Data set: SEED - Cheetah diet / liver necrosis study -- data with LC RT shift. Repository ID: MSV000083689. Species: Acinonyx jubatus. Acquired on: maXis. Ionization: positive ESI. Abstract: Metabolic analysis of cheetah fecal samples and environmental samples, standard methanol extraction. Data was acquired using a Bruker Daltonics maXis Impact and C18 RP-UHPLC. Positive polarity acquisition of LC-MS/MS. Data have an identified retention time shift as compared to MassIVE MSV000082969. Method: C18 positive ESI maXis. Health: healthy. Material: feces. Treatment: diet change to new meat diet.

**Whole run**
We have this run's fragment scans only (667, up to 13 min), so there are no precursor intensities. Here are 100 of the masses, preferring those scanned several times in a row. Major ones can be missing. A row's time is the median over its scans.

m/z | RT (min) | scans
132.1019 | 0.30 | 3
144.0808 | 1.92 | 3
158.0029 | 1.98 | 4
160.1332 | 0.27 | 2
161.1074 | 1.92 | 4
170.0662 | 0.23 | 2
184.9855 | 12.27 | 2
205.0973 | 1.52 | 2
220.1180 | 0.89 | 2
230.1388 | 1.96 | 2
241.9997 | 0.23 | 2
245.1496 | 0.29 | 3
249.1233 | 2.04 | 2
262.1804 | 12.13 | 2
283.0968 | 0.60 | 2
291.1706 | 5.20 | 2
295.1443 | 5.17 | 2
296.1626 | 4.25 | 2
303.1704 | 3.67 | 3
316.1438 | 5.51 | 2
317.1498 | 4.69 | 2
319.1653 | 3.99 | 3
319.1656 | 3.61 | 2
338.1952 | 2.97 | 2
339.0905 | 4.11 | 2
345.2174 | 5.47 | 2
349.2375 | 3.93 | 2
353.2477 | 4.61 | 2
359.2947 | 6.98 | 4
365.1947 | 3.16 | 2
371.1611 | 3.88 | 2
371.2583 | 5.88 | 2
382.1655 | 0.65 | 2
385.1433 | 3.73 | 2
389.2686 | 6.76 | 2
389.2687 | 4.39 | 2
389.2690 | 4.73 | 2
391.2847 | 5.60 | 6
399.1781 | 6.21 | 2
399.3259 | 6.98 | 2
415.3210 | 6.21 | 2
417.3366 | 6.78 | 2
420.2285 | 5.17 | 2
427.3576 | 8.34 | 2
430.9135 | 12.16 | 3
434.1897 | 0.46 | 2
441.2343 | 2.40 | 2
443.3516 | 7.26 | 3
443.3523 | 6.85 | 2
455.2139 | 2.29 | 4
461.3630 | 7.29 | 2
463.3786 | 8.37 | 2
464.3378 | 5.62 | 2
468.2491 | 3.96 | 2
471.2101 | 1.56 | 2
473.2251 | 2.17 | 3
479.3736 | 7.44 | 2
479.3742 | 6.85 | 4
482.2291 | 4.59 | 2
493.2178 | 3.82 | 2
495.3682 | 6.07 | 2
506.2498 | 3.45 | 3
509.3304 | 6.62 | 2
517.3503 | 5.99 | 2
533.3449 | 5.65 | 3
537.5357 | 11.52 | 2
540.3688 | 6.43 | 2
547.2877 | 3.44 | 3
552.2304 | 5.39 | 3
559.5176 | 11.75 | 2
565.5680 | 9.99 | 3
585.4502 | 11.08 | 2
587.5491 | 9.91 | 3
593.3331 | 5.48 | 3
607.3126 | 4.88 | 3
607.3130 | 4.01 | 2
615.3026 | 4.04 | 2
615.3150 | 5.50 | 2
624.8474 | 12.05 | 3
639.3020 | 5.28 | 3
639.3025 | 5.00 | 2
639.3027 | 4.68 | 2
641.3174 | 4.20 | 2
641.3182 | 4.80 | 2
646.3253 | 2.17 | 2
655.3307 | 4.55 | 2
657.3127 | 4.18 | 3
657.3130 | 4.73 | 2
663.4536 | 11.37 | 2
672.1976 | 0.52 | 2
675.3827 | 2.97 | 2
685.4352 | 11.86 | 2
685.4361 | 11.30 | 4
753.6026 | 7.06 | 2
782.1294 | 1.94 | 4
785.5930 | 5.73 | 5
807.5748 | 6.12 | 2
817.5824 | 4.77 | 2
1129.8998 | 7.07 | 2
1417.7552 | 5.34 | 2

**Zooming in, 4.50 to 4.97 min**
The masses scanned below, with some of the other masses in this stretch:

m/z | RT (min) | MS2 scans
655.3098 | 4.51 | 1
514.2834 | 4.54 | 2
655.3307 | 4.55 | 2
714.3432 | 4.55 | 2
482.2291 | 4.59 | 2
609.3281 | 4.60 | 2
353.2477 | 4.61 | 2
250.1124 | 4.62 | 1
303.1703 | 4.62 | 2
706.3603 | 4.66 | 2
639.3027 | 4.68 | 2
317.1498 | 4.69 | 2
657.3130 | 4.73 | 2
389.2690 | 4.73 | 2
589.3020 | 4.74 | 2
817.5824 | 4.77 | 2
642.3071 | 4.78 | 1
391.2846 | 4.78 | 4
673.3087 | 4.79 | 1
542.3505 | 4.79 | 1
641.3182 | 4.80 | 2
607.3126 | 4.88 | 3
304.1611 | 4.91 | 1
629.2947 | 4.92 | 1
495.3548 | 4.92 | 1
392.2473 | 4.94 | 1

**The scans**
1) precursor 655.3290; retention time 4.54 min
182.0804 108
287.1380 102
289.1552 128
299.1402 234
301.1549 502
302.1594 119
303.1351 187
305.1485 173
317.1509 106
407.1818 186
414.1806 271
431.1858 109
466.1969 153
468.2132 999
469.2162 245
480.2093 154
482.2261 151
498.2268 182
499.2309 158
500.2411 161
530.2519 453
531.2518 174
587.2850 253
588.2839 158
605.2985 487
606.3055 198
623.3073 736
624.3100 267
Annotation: Unknown.

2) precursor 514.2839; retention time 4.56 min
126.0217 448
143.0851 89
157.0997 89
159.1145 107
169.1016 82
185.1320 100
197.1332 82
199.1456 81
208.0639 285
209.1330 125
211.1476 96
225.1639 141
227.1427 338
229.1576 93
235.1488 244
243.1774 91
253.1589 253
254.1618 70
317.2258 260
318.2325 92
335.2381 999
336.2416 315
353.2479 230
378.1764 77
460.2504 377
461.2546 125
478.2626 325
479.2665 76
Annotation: Ion formula C26H44NO7S+; adduct and structure open.
Annotated peaks:
- m/z 126.0217 C2H8NO3S+
- m/z 143.0851 C11H11+
- m/z 169.1016 C13H13+
- m/z 185.1320 C14H17+
- m/z 197.1332 C15H17+
- m/z 208.0639 C7H14NO4S+
- m/z 209.1330 C16H17+
- m/z 211.1476 C16H19+
- m/z 225.1639 C17H21+
- m/z 227.1427 C16H19O+
- m/z 235.1488 C18H19+
- m/z 243.1774 C14H27OS+
- m/z 253.1589 C18H21O+
- m/z 317.2258 C24H29+
- m/z 353.2479 C24H33O2+
- m/z 460.2504 C26H38NO4S+ loss of 3 H2O
- m/z 478.2626 C26H40NO5S+ loss of 2 H2O

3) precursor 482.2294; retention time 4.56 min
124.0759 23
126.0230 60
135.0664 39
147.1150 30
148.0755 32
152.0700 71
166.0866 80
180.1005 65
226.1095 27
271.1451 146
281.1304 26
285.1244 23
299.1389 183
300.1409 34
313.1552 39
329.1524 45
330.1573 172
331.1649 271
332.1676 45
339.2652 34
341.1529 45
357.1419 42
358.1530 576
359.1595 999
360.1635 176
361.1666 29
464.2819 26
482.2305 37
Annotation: C26H32N3O6+; most likely C26H31N3O6 as [M+H]+. No structure assigned. Class: Tetrapyrroles and derivatives.
Annotated peaks:
- m/z 152.0700 C8H10NO2+
- m/z 166.0866 C9H12NO2+
- m/z 271.1451 C16H19N2O2+
- m/z 299.1389 C17H19N2O3+ loss of C9H13NO3
- m/z 330.1573 C18H22N2O4+•
- m/z 331.1649 C18H23N2O4+ loss of C8H9NO2
- m/z 341.1529 C24H21O2+
- m/z 358.1530 C19H22N2O5+•
- m/z 359.1595 C19H23N2O5+ loss of C7H9NO
- m/z 482.2305 C26H32N3O6+ precursor

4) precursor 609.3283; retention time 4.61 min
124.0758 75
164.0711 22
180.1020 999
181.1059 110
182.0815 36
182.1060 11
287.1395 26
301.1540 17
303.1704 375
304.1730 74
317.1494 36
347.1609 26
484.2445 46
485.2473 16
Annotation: C33H45N4O7+; most likely C33H44N4O7 as [M+H]+. No structure assigned.
Annotated peaks:
- m/z 124.0758 C7H10NO+
- m/z 180.1020 C10H14NO2+
- m/z 303.1704 C17H23N2O3+
- m/z 484.2445 C26H34N3O6+ loss of C7H11NO

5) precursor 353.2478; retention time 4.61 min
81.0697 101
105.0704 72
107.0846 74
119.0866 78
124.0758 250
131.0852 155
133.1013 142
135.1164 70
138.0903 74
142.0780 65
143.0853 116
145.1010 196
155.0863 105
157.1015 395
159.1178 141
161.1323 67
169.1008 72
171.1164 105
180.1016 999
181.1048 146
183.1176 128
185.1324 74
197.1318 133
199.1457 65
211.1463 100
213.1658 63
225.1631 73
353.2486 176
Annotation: C24H33O2+; most likely C24H36O4 as [M+H-2H2O]+. No structure assigned.
Annotated peaks:
- m/z 81.0697 C6H9+
- m/z 105.0704 C8H9+
- m/z 107.0846 C8H11+
- m/z 131.0852 C10H11+
- m/z 133.1013 C10H13+
- m/z 135.1164 C10H15+
- m/z 143.0853 C11H11+
- m/z 145.1010 C11H13+
- m/z 155.0863 C12H11+ loss of C12H22O2
- m/z 157.1015 C12H13+ loss of C12H20O2
- m/z 159.1178 C12H15+ loss of C12H18O2
- m/z 161.1323 C12H17+ loss of C12H16O2
- m/z 169.1008 C13H13+ loss of C11H20O2
- m/z 171.1164 C13H15+ loss of C11H18O2
- m/z 183.1176 C14H15+ loss of C10H18O2
- m/z 185.1324 C14H17+ loss of C10H16O2
- m/z 197.1318 C15H17+ loss of C9H16O2
- m/z 225.1631 C17H21+ loss of C7H12O2
- m/z 353.2486 C24H33O2+ precursor

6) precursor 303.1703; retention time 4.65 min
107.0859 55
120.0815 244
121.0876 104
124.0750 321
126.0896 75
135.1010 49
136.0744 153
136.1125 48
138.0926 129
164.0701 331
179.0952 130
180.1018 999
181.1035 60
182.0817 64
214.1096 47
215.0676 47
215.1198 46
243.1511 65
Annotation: Best ion formula, uncertain: C17H23N2O3+.
Annotated peaks:
- m/z 107.0859 C8H11+ loss of C9H12N2O3
- m/z 120.0815 C8H10N+ loss of C9H13NO3
- m/z 124.0750 C7H10NO+ loss of C10H13NO2
- m/z 135.1010 C6H15O3+ loss of C11H8N2
- m/z 136.1125 C9H14N+ loss of C8H9NO3
- m/z 164.0701 C9H10NO2+ loss of C8H13NO
- m/z 180.1018 C10H14NO2+ loss of C7H9NO
- m/z 182.0817 C9H12NO3+ loss of C8H11N

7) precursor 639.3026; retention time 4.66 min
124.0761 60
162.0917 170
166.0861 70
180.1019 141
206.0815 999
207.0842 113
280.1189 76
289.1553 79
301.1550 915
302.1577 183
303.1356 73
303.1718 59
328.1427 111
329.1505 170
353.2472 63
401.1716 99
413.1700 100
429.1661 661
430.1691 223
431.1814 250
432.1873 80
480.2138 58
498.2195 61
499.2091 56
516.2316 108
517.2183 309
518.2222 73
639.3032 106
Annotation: C33H43N4O9+; most likely C33H42N4O9 as [M+H]+. No structure assigned. Class: Tetrapyrroles and derivatives. This scan alone may not settle the call.
Annotated peaks:
- m/z 124.0761 C7H10NO+
- m/z 162.0917 C10H12NO+
- m/z 166.0861 C9H12NO2+
- m/z 180.1019 C10H14NO2+
- m/z 206.0815 C11H12NO3+
- m/z 280.1189 C14H18NO5+
- m/z 289.1553 C16H21N2O3+
- m/z 301.1550 C17H21N2O3+
- m/z 328.1427 C18H20N2O4+•
- m/z 329.1505 C18H21N2O4+
- m/z 353.2472 C24H33O2+
- m/z 401.1716 C21H25N2O6+
- m/z 413.1700 C22H25N2O6+
- m/z 429.1661 C22H25N2O7+
- m/z 431.1814 C22H27N2O7+
- m/z 480.2138 C26H30N3O6+ loss of C7H13NO3
- m/z 499.2091 C26H31N2O8+ loss of C7H12N2O
- m/z 517.2183 C26H33N2O9+ loss of C7H10N2
- m/z 639.3032 C33H43N4O9+ precursor

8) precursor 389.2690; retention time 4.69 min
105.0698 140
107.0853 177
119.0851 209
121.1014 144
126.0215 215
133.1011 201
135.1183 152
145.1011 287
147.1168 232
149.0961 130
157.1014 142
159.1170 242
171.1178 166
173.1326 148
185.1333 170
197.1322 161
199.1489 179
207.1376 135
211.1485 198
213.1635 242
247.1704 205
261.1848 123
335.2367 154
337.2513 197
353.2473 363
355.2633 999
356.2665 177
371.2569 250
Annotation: Ion formula C24H37O4+; adduct and structure open. Class: Steroids and steroid derivatives.
Annotated peaks:
- m/z 105.0698 C8H9+
- m/z 107.0853 C8H11+
- m/z 119.0851 C9H11+
- m/z 121.1014 C9H13+
- m/z 133.1011 C10H13+
- m/z 145.1011 C11H13+
- m/z 147.1168 C11H15+
- m/z 149.0961 C10H13O+
- m/z 157.1014 C12H13+
- m/z 159.1170 C12H15+
- m/z 171.1178 C13H15+
- m/z 173.1326 C13H17+
- m/z 185.1333 C14H17+
- m/z 197.1322 C15H17+ loss of C9H20O4
- m/z 199.1489 C15H19+ loss of C9H18O4
- m/z 207.1376 C13H19O2+ loss of C11H18O2
- m/z 211.1485 C16H19+ loss of C8H18O4
- m/z 213.1635 C16H21+ loss of C8H16O4
- m/z 261.1848 C17H25O2+ loss of C7H12O2
- m/z 335.2367 C24H31O+ loss of 3 H2O
- m/z 353.2473 C24H33O2+ loss of 2 H2O

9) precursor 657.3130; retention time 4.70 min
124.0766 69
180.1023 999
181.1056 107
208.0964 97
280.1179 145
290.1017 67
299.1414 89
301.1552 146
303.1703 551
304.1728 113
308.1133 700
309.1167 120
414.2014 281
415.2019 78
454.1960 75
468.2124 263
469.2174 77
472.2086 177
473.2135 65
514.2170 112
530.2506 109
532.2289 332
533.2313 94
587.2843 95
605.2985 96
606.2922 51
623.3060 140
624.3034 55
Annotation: Best ion formula, uncertain: C33H45N4O10+. This ion alone may not settle the call.
Annotated peaks:
- m/z 124.0766 C7H10NO+
- m/z 180.1023 C10H14NO2+
- m/z 208.0964 C11H14NO3+
- m/z 280.1179 C14H18NO5+
- m/z 290.1017 C15H16NO5+
- m/z 301.1552 C17H21N2O3+
- m/z 303.1703 C17H23N2O3+
- m/z 308.1133 C15H18NO6+
- m/z 414.2014 C22H28N3O5+
- m/z 468.2124 C25H30N3O6+ loss of C8H15NO4
- m/z 472.2086 C24H30N3O7+ loss of C9H15NO3
- m/z 530.2506 C27H36N3O8+ loss of C6H9NO2
- m/z 532.2289 C26H34N3O9+ loss of C7H11NO

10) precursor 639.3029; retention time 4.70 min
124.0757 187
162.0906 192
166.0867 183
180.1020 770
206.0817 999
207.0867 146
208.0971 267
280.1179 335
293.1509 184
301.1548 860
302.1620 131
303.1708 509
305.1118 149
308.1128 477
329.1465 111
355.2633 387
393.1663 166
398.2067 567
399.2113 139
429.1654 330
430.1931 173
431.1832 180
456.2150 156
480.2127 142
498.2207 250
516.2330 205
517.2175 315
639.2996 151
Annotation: C33H43N4O9+; most likely C33H42N4O9 as [M+H]+. No structure assigned. This scan alone may not settle the call.
Annotated peaks:
- m/z 124.0757 C7H10NO+
- m/z 162.0906 C10H12NO+
- m/z 166.0867 C9H12NO2+
- m/z 180.1020 C10H14NO2+
- m/z 206.0817 C11H12NO3+
- m/z 208.0971 C11H14NO3+
- m/z 280.1179 C14H18NO5+
- m/z 301.1548 C17H21N2O3+
- m/z 302.1620 C17H22N2O3+•
- m/z 303.1708 C17H23N2O3+
- m/z 308.1128 C15H18NO6+
- m/z 329.1465 C13H21N4O6+
- m/z 355.2633 C24H35O2+
- m/z 393.1663 C19H25N2O7+
- m/z 398.2067 C22H28N3O4+
- m/z 429.1654 C22H25N2O7+
- m/z 430.1931 C31H26O2+•
- m/z 431.1832 C25H25N3O4+•
- m/z 480.2127 C26H30N3O6+ loss of C7H13NO3
- m/z 516.2330 C26H34N3O8+ loss of C7H9NO
- m/z 517.2175 C26H33N2O9+ loss of C7H10N2
- m/z 639.2996 C33H43N4O9+ precursor

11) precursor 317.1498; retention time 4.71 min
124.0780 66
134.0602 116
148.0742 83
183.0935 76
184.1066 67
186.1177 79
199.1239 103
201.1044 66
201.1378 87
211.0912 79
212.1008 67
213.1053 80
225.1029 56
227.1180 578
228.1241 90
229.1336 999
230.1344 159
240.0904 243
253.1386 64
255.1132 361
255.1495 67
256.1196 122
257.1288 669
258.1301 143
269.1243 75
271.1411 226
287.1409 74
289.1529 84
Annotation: C17H21N2O4+; most likely C17H20N2O4 as [M+H]+. No structure assigned.
Annotated peaks:
- m/z 134.0602 C8H8NO+ loss of C9H13NO3
- m/z 199.1239 C13H15N2+ loss of C4H6O4
- m/z 201.1378 C13H17N2+ loss of C4H4O4
- m/z 225.1029 C14H13N2O+ loss of C3H8O3
- m/z 227.1180 C14H15N2O+ loss of C3H6O3
- m/z 229.1336 C14H17N2O+ loss of C3H4O3
- m/z 255.1132 C15H15N2O2+ loss of C2H6O2
- m/z 255.1495 C16H19N2O+ loss of CH2O3
- m/z 257.1288 C15H17N2O2+ loss of C2H4O2

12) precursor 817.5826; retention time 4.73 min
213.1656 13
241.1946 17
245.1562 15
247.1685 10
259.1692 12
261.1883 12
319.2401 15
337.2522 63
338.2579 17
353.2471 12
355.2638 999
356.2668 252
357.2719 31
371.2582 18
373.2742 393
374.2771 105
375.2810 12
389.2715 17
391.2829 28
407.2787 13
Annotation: Ion formula C48H81O10+; adduct and structure open. Class: Steroids and steroid derivatives.
Annotated peaks:
- m/z 337.2522 C24H33O+
- m/z 355.2638 C24H35O2+
- m/z 373.2742 C24H37O3+

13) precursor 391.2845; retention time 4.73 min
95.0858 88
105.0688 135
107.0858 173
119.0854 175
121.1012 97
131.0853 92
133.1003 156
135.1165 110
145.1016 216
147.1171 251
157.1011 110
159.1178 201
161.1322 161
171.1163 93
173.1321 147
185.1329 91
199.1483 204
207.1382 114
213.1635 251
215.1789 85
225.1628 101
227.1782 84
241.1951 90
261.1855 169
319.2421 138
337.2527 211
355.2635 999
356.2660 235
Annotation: Putatively cholic acid (C24H40O5, [M+H-H2O]+): CC(CCC(=O)O)C1CCC2C3C(O)CC4CC(O)CCC4(C)C3CC(O)C12C The isomer 3a,4b,7a-trihydroxy-5b-cholanoic acid (CC(CCC(=O)O)C1CCC2C3C(O)CC4C(O)C(O)CCC4(C)C3CCC12C) fits about as well.
Annotated peaks:
- m/z 107.0858 C8H11+
- m/z 119.0854 C9H11+
- m/z 121.1012 C9H13+
- m/z 131.0853 C10H11+
- m/z 133.1003 C10H13+
- m/z 135.1165 C10H15+
- m/z 145.1016 C11H13+
- m/z 147.1171 C11H15+
- m/z 157.1011 C12H13+
- m/z 159.1178 C12H15+
- m/z 161.1322 C12H17+
- m/z 171.1163 C13H15+
- m/z 173.1321 C13H17+
- m/z 185.1329 C14H17+
- m/z 199.1483 C15H19+ loss of C9H20O4
- m/z 207.1382 C13H19O2+ loss of C11H20O2
- m/z 213.1635 C16H21+ loss of C8H18O4
- m/z 215.1789 C16H23+ loss of C8H16O4
- m/z 241.1951 C18H25+ loss of C6H14O4
- m/z 261.1855 C17H25O2+ loss of C7H14O2
- m/z 319.2421 C24H31+
- m/z 337.2527 C24H33O+ loss of 3 H2O
- m/z 355.2635 C24H35O2+ loss of 2 H2O

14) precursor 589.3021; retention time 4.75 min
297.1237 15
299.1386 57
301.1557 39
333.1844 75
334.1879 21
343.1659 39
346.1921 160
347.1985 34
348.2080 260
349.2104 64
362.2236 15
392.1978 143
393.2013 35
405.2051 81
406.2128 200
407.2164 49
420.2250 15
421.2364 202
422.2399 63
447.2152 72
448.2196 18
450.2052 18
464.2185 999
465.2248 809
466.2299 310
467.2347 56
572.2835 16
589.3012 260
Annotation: C33H41N4O6+; most likely C33H40N4O6 as [M+H]+. No structure assigned. Class: Tetrapyrroles and derivatives.
Structure candidates for C33H40N4O6 [M+H]+, most likely first:
- CC=C1C(=CC2=NC(=Cc3[nH]c(CC4NC(=O)C(CC)=C4C)c(C)c3CCC(=O)O)C(CCC(=O)O)=C2C)NC(=O)C1C (in silico), p=0.13
- other, p=0.87
Annotated peaks:
- m/z 299.1386 C17H19N2O3+
- m/z 333.1844 C23H25O2+
- m/z 346.1921 C22H24N3O+
- m/z 348.2080 C22H26N3O+
- m/z 392.1978 C23H26N3O3+ loss of C10H15NO3
- m/z 406.2128 C24H28N3O3+ loss of C9H13NO3
- m/z 464.2185 C26H30N3O5+ loss of C7H11NO
- m/z 465.2248 C26H31N3O5+•
- m/z 589.3012 C33H41N4O6+ precursor

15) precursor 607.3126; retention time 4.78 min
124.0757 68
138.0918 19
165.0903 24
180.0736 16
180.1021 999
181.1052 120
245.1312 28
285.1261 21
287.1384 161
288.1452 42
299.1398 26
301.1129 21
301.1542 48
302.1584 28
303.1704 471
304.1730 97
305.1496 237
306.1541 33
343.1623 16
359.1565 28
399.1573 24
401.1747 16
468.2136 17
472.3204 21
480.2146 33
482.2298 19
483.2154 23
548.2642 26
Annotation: Best ion formula, uncertain: C33H43N4O7+.
Annotated peaks:
- m/z 124.0757 C7H10NO+
- m/z 180.1021 C10H14NO2+
- m/z 287.1384 C16H19N2O3+
- m/z 288.1452 C13H22NO6+
- m/z 301.1542 C17H21N2O3+
- m/z 303.1704 C17H23N2O3+
- m/z 305.1496 C16H21N2O4+

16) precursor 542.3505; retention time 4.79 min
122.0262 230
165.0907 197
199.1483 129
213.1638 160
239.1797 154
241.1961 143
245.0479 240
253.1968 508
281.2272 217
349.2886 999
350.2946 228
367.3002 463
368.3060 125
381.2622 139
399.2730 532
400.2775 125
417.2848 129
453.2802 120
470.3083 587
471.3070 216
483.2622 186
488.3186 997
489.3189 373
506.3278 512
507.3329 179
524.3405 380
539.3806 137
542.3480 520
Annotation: C29H52NO6S+; most likely C29H51NO6S as [M+H]+. No structure assigned.
Annotated peaks:
- m/z 122.0262 C3H8NO2S+
- m/z 165.0907 C10H13O2+
- m/z 199.1483 C15H19+
- m/z 213.1638 C16H21+
- m/z 239.1797 C18H23+
- m/z 241.1961 C18H25+
- m/z 245.0479 C10H13O5S+
- m/z 281.2272 C21H29+
- m/z 349.2886 C26H37+
- m/z 367.3002 C26H39O+
- m/z 381.2622 C26H37S+
- m/z 399.2730 C22H39O6+ loss of C7H13NS
- m/z 470.3083 C29H44NO2S+
- m/z 488.3186 C29H46NO3S+ loss of 3 H2O
- m/z 524.3405 C29H50NO5S+ loss of H2O
- m/z 542.3480 C29H52NO6S+ precursor

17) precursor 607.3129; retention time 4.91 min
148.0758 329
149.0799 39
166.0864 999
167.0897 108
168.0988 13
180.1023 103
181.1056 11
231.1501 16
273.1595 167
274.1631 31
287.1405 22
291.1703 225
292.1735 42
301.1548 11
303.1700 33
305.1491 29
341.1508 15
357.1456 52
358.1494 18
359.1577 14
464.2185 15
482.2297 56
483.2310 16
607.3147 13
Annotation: C33H43N4O7+; most likely C33H42N4O7 as [M+H]+. No structure assigned.
Annotated peaks:
- m/z 148.0758 C9H10NO+
- m/z 166.0864 C9H12NO2+
- m/z 180.1023 C10H14NO2+
- m/z 273.1595 C16H21N2O2+
- m/z 291.1703 C16H23N2O3+
- m/z 357.1456 C19H21N2O5+
- m/z 482.2297 C26H32N3O6+ loss of C7H11NO
- m/z 607.3147 C33H43N4O7+ precursor

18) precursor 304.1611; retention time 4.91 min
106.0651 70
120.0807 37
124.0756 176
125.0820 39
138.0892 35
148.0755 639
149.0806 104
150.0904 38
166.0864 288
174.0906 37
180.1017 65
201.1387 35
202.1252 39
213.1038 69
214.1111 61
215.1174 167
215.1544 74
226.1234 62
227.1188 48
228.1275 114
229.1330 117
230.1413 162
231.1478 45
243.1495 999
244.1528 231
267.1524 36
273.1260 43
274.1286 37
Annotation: Fragments with one fitting formula: 124.0756 C7H10NO+.

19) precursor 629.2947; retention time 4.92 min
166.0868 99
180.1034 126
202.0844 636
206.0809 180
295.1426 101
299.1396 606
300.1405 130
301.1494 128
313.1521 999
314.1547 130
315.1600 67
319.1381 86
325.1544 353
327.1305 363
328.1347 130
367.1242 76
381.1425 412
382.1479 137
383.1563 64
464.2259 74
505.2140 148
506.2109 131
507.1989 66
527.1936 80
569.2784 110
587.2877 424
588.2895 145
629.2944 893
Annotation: Elutes with scan 17, and the two masses fit one molecule, C33H42N4O7, as [M+H]+ there and [M+Na]+ here. The ion is then C33H42N4NaO7+.
Annotated peaks:
- m/z 166.0868 C9H12NO2+
- m/z 202.0844 C10H13NNaO2+
- m/z 206.0809 C11H12NO3+
- m/z 295.1426 C16H20N2NaO2+
- m/z 299.1396 C17H19N2O3+
- m/z 313.1521 C16H22N2NaO3+
- m/z 319.1381 C13H20N4NaO4+
- m/z 325.1544 C19H21N2O3+
- m/z 327.1305 C13H19N4O6+
- m/z 367.1242 C15H19N4O7+
- m/z 381.1425 C19H22N2NaO5+
- m/z 383.1563 C16H23N4O7+
- m/z 587.2877 C33H39N4O6+
- m/z 629.2944 C33H42N4NaO7+ precursor

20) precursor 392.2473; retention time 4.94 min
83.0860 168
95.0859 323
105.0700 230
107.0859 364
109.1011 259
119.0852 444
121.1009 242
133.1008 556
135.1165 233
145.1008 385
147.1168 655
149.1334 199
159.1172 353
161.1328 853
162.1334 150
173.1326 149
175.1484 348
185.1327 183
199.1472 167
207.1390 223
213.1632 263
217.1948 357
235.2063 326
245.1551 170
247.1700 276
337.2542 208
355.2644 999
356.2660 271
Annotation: Fragments with one fitting formula: 173.1326 C13H17+, 161.1328 C12H17+, 159.1172 C12H15+, 147.1168 C11H15+, 145.1008 C11H13+, 135.1165 C10H15+, 133.1008 C10H13+, 121.1009 C9H13+, 119.0852 C9H11+, 109.1011 C8H13+, 107.0859 C8H11+, 105.0700 C8H9+, 95.0859 C7H11+, 83.0860 C6H11+.

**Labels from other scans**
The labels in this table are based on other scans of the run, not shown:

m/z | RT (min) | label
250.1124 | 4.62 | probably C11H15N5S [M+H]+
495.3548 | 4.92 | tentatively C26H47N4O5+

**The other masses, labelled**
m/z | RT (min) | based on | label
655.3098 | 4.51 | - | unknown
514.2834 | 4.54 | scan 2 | C26H44NO7S+
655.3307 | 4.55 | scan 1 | unknown
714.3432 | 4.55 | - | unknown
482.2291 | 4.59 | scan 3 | probably C26H31N3O6 [M+H]+
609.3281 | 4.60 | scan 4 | probably C33H44N4O7 [M+H]+
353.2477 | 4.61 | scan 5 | probably C24H36O4 [M+H-2H2O]+
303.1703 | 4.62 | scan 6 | tentatively C17H23N2O3+
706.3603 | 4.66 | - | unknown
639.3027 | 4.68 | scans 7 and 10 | probably C33H42N4O9 [M+H]+
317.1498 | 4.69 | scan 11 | probably C17H20N2O4 [M+H]+
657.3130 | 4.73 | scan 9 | tentatively C33H45N4O10+
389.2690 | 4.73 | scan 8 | C24H37O4+
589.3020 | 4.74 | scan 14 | probably C33H40N4O6 [M+H]+
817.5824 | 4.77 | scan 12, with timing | probably [2M+H]+ of the molecule that gives 391.2846 (putatively cholic acid or an isomer)
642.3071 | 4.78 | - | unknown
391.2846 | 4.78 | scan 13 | putatively cholic acid or an isomer, C24H40O5 [M+H-H2O]+
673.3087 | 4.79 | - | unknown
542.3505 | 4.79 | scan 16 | probably C29H51NO6S [M+H]+
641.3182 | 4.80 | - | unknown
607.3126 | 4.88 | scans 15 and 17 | probably C33H42N4O7 [M+H]+
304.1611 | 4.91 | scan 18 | unknown
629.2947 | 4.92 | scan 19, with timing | probably [M+Na]+ of the molecule that gives 607.3126 (C33H42N4O7)
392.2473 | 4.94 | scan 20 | unknown

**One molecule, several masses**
- At 4.78 min, 2 masses probably come from one molecule, putatively cholic acid or an isomer (C24H40O5): 391.2846 [M+H-H2O]+ and 817.5824 [2M+H]+.
- At 4.88 min, 2 masses probably come from one molecule, C33H42N4O7: 607.3126 [M+H]+ and 629.2947 [M+Na]+.